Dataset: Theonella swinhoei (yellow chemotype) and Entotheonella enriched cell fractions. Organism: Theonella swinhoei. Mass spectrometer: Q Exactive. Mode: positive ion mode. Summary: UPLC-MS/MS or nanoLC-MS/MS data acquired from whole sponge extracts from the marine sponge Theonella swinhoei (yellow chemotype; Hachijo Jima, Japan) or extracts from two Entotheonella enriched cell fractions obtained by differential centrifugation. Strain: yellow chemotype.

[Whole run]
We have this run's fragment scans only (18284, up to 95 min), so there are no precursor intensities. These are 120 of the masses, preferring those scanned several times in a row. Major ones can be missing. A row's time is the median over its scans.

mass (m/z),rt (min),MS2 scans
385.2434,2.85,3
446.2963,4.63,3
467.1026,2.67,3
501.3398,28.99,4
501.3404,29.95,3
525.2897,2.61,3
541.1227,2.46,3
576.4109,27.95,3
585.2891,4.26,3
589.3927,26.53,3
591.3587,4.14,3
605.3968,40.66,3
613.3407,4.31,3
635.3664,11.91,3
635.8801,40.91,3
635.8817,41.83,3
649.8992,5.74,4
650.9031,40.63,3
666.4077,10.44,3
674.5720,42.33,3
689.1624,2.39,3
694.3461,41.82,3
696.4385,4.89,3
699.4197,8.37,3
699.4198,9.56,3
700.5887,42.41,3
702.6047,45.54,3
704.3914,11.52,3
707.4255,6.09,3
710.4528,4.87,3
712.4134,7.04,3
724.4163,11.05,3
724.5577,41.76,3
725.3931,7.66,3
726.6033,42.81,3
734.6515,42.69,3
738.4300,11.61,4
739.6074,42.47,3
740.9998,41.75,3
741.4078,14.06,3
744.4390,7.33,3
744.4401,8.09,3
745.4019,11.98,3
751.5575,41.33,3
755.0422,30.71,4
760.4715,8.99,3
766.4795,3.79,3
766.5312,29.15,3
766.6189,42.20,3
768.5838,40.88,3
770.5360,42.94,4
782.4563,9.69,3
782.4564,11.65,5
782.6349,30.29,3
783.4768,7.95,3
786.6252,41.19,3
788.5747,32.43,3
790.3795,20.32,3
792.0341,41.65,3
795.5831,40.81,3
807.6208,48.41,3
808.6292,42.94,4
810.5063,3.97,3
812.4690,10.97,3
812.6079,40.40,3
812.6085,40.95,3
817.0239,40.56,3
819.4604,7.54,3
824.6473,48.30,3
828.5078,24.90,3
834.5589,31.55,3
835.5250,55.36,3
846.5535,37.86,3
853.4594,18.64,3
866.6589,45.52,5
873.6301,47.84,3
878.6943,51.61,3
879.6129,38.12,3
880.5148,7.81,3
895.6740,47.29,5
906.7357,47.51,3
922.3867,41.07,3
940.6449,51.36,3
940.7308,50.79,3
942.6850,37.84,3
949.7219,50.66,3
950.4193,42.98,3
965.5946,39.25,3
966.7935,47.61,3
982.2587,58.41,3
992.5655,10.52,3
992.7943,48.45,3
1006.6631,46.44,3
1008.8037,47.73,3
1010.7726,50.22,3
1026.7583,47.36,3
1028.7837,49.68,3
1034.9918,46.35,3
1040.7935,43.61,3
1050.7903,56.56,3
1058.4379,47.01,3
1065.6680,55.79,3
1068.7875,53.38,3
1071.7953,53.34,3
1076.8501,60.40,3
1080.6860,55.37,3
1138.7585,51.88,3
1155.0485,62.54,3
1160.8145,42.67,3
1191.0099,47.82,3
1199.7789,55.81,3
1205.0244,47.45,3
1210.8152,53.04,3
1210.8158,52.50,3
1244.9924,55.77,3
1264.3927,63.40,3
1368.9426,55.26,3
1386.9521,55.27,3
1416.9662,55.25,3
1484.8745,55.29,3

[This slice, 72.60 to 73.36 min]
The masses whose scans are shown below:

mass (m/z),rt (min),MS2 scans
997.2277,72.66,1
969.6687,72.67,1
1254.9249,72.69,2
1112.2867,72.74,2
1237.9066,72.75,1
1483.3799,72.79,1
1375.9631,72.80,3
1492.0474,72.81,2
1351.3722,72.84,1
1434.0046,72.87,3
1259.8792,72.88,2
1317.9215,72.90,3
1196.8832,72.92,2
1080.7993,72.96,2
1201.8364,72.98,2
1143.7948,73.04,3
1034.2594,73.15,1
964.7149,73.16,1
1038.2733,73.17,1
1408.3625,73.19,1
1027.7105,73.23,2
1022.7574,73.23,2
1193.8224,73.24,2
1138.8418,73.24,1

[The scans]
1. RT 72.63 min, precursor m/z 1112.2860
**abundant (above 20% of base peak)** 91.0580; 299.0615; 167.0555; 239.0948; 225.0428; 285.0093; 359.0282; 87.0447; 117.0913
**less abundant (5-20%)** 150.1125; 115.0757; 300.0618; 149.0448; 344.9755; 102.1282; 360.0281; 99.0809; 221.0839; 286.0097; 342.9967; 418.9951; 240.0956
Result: By mass alone: 150.1125 C6H16NO3+, 102.1282 C6H16N+, 87.0447 C4H7O2+. No formula scored well. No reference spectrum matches.

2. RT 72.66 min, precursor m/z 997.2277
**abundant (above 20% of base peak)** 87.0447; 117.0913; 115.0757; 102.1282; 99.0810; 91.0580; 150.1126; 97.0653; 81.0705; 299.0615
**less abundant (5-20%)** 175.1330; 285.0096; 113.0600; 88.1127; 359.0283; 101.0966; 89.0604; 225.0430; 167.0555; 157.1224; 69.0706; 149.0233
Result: By mass alone: 150.1126 C6H16NO3+, 102.1282 C6H16N+, 89.0604 C4H9O2+, 88.1127 C5H14N+, 87.0447 C4H7O2+, 81.0705 C6H9+, 69.0706 C5H9+. No formula scored well. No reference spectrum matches.

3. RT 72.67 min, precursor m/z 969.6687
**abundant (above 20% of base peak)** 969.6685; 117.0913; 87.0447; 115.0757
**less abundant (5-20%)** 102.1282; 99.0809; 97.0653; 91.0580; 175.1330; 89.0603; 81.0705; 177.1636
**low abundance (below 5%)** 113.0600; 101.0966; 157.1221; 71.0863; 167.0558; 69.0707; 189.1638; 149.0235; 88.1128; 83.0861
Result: Ion formula probably C48H98NaO17+. Confidence 0.54.
Fragment ions: 69.0707: C5H9+; 71.0863: C5H11+; 81.0705: C6H9+; 83.0861: C6H11+; 87.0447: C4H7O2+; 89.0603: C4H9O2+; 97.0653: C6H9O+; 99.0809: C6H11O+; 101.0966: C6H13O+; 113.0600: C6H9O2+; 115.0757: C6H11O2+; 117.0913: C6H13O2+; 157.1221: C9H17O2+; 167.0558: C5H11O6+; 175.1330: C9H19O3+; 969.6685: C48H98NaO17+ precursor

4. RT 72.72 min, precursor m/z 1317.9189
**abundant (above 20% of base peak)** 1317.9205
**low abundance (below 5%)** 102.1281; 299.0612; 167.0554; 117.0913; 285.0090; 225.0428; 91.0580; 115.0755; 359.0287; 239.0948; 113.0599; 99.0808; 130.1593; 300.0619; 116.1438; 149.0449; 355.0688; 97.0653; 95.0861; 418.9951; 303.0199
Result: Likely siloxane background ion. Confidence 0.95.

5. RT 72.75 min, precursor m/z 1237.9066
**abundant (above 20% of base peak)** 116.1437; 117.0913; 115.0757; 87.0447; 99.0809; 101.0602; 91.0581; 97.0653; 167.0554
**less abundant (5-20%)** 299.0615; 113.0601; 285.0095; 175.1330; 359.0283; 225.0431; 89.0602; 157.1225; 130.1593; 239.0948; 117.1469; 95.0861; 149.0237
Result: By mass alone: 130.1593 C8H20N+, 116.1437 C7H18N+, 89.0602 C4H9O2+, 87.0447 C4H7O2+. No formula scored well. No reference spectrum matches.

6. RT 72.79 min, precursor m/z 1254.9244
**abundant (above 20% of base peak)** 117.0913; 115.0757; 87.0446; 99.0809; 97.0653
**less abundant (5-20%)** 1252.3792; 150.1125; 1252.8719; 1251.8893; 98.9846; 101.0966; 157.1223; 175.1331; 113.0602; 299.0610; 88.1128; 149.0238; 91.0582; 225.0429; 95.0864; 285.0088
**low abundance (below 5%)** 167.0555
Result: By mass alone: 150.1125 C6H16NO3+, 95.0864 C7H11+, 88.1128 C5H14N+, 87.0446 C4H7O2+. No formula scored well. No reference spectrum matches.

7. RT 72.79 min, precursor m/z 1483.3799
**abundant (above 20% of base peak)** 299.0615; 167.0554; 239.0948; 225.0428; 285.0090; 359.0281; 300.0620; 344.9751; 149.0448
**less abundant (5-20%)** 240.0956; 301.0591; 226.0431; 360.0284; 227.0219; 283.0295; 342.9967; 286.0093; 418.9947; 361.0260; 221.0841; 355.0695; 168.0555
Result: Likely siloxane background ion. Confidence 0.95.

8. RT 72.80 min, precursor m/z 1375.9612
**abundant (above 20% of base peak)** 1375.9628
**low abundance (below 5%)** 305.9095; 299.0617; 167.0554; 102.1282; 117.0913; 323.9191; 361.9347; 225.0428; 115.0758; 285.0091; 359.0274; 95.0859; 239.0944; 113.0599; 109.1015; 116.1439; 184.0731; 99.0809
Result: Likely siloxane background ion. Confidence 0.95.

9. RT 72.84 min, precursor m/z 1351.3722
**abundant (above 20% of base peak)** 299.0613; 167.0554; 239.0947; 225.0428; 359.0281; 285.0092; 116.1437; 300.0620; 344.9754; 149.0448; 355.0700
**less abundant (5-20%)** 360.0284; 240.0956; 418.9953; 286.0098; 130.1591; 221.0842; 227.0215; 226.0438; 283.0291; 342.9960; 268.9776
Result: Likely siloxane background ion. Confidence 0.95.

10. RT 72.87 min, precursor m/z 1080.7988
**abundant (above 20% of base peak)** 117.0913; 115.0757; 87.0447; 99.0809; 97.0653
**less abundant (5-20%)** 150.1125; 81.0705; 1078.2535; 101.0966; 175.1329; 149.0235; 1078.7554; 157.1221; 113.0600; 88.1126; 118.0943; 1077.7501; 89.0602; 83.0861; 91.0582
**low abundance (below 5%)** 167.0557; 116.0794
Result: By mass alone: 150.1125 C6H16NO3+, 89.0602 C4H9O2+, 88.1126 C5H14N+, 87.0447 C4H7O2+, 83.0861 C6H11+, 81.0705 C6H9+. No formula scored well. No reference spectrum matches.

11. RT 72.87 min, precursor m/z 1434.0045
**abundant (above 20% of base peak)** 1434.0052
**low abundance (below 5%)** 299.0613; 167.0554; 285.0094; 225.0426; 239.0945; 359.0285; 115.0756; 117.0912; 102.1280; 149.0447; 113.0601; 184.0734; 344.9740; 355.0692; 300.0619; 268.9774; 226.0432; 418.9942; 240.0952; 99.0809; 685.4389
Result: Likely siloxane background ion. Confidence 0.95.

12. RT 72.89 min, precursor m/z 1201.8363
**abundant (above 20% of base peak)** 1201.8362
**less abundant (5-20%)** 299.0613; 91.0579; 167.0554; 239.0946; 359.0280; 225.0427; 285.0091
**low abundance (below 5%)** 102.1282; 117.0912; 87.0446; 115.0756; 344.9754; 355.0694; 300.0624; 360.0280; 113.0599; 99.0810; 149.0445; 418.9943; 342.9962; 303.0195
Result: Likely siloxane background ion. Confidence 0.95.

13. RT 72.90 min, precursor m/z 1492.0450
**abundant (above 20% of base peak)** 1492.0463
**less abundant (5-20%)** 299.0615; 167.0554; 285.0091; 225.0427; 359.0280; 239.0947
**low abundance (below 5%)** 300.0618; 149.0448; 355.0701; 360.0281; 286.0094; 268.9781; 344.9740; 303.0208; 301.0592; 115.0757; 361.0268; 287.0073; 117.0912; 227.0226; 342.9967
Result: Likely siloxane background ion. Confidence 0.95.

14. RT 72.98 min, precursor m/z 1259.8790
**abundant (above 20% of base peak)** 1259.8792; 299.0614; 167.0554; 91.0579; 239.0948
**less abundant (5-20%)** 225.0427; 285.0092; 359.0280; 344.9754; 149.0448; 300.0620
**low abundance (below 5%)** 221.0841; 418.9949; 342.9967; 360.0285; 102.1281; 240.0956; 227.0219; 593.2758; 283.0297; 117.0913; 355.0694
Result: Likely siloxane background ion. Confidence 0.95.

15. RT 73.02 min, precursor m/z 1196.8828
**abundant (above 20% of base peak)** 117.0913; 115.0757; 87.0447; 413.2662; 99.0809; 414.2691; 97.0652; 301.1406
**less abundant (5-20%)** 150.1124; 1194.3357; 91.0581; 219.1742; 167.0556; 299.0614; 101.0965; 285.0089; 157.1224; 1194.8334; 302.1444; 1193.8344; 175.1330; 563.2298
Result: By mass alone: 150.1124 C6H16NO3+, 87.0447 C4H7O2+. No formula scored well. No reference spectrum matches.

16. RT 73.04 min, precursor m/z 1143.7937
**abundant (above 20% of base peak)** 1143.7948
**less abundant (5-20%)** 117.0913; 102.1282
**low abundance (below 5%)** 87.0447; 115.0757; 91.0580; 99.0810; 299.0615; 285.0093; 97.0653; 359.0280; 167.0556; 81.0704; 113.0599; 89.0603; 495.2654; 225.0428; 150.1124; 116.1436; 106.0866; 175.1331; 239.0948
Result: By mass alone: 150.1124 C6H16NO3+, 116.1436 C7H18N+, 106.0866 C4H12NO2+, 102.1282 C6H16N+, 89.0603 C4H9O2+, 87.0447 C4H7O2+. Commonly read as 89.0603 (polyethylene glycol unit), though other structures fit. No formula scored well. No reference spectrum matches.

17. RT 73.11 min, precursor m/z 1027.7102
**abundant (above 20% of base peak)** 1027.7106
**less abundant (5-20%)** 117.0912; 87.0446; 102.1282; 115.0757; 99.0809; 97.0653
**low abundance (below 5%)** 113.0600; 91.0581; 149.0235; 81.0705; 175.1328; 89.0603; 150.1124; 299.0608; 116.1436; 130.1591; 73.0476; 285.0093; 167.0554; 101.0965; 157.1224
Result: Ion formula probably C51H104NaO18+. Confidence 0.50.
Fragment ions: 81.0705: C6H9+; 87.0446: C4H7O2+; 89.0603: C4H9O2+; 97.0653: C6H9O+; 99.0809: C6H11O+; 101.0965: C6H13O+; 113.0600: C6H9O2+; 115.0757: C6H11O2+; 117.0912: C6H13O2+; 157.1224: C9H17O2+; 167.0554: C5H11O6+; 175.1328: C9H19O3+; 1027.7106: C51H104NaO18+ precursor

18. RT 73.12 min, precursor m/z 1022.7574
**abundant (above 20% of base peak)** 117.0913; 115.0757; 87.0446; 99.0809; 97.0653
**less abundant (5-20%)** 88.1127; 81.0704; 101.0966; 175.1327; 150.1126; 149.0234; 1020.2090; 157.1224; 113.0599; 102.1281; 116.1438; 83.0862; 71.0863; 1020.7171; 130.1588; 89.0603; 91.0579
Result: Ion formula probably C51H108NO18+. This spectrum alone may not be enough to confirm it. Confidence 0.57.
Fragment ions: 71.0863: C5H11+; 81.0704: C6H9+; 83.0862: C6H11+; 87.0446: C4H7O2+; 89.0603: C4H9O2+; 97.0653: C6H9O+; 99.0809: C6H11O+; 101.0966: C6H13O+; 113.0599: C6H9O2+; 115.0757: C6H11O2+; 117.0913: C6H13O2+; 150.1126: C6H16NO3+; 157.1224: C9H17O2+; 175.1327: C9H19O3+

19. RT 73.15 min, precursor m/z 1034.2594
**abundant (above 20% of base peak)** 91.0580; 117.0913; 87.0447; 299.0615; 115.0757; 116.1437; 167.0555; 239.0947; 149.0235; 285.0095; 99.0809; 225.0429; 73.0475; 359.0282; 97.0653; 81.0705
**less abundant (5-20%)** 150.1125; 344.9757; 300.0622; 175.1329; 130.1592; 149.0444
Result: By mass alone: 150.1125 C6H16NO3+, 130.1592 C8H20N+, 116.1437 C7H18N+, 87.0447 C4H7O2+, 81.0705 C6H9+. No formula scored well. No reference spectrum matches.

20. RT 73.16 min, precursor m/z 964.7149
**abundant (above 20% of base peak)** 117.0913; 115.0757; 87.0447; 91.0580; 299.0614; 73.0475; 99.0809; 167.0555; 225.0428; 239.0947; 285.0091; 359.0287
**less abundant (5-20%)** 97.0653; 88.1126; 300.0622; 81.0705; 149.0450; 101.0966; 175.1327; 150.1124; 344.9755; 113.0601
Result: Ion formula probably C48H102NO17+. Confidence 0.51.
Fragment ions: 81.0705: C6H9+; 87.0447: C4H7O2+; 97.0653: C6H9O+; 99.0809: C6H11O+; 101.0966: C6H13O+; 113.0601: C6H9O2+; 115.0757: C6H11O2+; 117.0913: C6H13O2+; 149.0450: C5H9O5+; 150.1124: C6H16NO3+; 167.0555: C5H11O6+; 175.1327: C9H19O3+; 285.0091: C7H9O12+

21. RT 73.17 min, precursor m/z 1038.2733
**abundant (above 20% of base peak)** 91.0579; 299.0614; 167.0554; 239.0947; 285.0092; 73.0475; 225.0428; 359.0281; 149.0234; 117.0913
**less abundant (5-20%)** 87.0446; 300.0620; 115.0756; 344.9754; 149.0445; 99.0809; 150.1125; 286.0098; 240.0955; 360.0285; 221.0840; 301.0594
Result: Likely siloxane background ion. Confidence 0.95.

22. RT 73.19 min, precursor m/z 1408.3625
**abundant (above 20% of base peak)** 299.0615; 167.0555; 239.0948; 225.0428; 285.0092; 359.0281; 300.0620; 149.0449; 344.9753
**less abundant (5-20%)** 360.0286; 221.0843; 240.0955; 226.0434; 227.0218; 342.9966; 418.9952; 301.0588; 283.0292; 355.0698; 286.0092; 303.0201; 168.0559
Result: Likely siloxane background ion. Confidence 0.95.

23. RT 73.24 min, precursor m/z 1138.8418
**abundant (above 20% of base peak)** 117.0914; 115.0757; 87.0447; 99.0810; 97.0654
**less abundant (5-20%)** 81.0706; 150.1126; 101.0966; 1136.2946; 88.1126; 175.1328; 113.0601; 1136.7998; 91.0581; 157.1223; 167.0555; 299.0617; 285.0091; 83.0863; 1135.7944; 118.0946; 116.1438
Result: Ion formula probably C57H120NO20+. This spectrum alone may not be enough to confirm it. Confidence 0.53.
Fragment ions: 81.0706: C6H9+; 83.0863: C6H11+; 87.0447: C4H7O2+; 97.0654: C6H9O+; 99.0810: C6H11O+; 101.0966: C6H13O+; 113.0601: C6H9O2+; 115.0757: C6H11O2+; 117.0914: C6H13O2+; 150.1126: C6H16NO3+; 157.1223: C9H17O2+; 167.0555: C5H11O6+; 175.1328: C9H19O3+; 285.0091: C7H9O12+
Candidates for C57H116O20 [M+NH4]+, with the chance of each: CC(O)COC(C)COC(C)COC(C)COC(C)COC(C)COC(C)COC(C)COC(C)COC(C)COC(C)COC(C)COC(C)COC(C)COC(C)COC(C)COC(C)COC(C)COC(C)CO 25%; something else 75%

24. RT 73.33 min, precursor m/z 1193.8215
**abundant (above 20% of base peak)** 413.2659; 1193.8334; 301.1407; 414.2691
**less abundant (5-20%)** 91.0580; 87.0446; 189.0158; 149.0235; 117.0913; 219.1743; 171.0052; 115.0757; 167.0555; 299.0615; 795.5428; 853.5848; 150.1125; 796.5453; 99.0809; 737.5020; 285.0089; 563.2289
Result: By mass alone: 150.1125 C6H16NO3+, 87.0446 C4H7O2+. No formula scored well. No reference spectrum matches.

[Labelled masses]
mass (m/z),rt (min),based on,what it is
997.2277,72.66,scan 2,unassigned
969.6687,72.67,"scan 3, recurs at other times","tentatively C48H98NaO17+ (perhaps background, or a peak's tail)"
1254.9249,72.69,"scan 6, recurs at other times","unassigned (perhaps background, or a peak's tail)"
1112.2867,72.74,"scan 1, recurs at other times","unassigned (perhaps background, or a peak's tail)"
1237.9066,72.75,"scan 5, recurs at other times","unassigned (perhaps background, or a peak's tail)"
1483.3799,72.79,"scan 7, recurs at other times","probably a siloxane background ion (perhaps background, or a peak's tail)"
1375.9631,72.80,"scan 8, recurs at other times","probably a siloxane background ion (perhaps background, or a peak's tail)"
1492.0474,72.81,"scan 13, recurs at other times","probably a siloxane background ion (perhaps background, or a peak's tail)"
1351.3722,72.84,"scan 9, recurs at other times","probably a siloxane background ion (perhaps background, or a peak's tail)"
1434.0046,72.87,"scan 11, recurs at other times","probably a siloxane background ion (perhaps background, or a peak's tail)"
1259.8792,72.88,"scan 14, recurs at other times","probably a siloxane background ion (perhaps background, or a peak's tail)"
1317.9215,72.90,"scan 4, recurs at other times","probably a siloxane background ion (perhaps background, or a peak's tail)"
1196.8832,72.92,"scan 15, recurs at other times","unassigned (perhaps background, or a peak's tail)"
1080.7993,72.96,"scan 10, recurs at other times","unassigned (perhaps background, or a peak's tail)"
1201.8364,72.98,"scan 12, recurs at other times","probably a siloxane background ion (perhaps background, or a peak's tail)"
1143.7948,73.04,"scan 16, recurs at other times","unassigned (perhaps background, or a peak's tail)"
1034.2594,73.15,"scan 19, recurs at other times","unassigned (perhaps background, or a peak's tail)"
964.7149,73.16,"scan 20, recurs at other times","tentatively C48H102NO17+ (perhaps background, or a peak's tail)"
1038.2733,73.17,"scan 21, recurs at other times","probably a siloxane background ion (perhaps background, or a peak's tail)"
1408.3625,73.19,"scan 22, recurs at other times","probably a siloxane background ion (perhaps background, or a peak's tail)"
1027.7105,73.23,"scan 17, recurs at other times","tentatively C51H104NaO18+ (perhaps background, or a peak's tail)"
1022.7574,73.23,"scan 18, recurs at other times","tentatively C51H108NO18+ (perhaps background, or a peak's tail)"
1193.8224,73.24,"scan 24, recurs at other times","unassigned (perhaps background, or a peak's tail)"
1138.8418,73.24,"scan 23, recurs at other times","tentatively C57H120NO20+ (perhaps background, or a peak's tail)"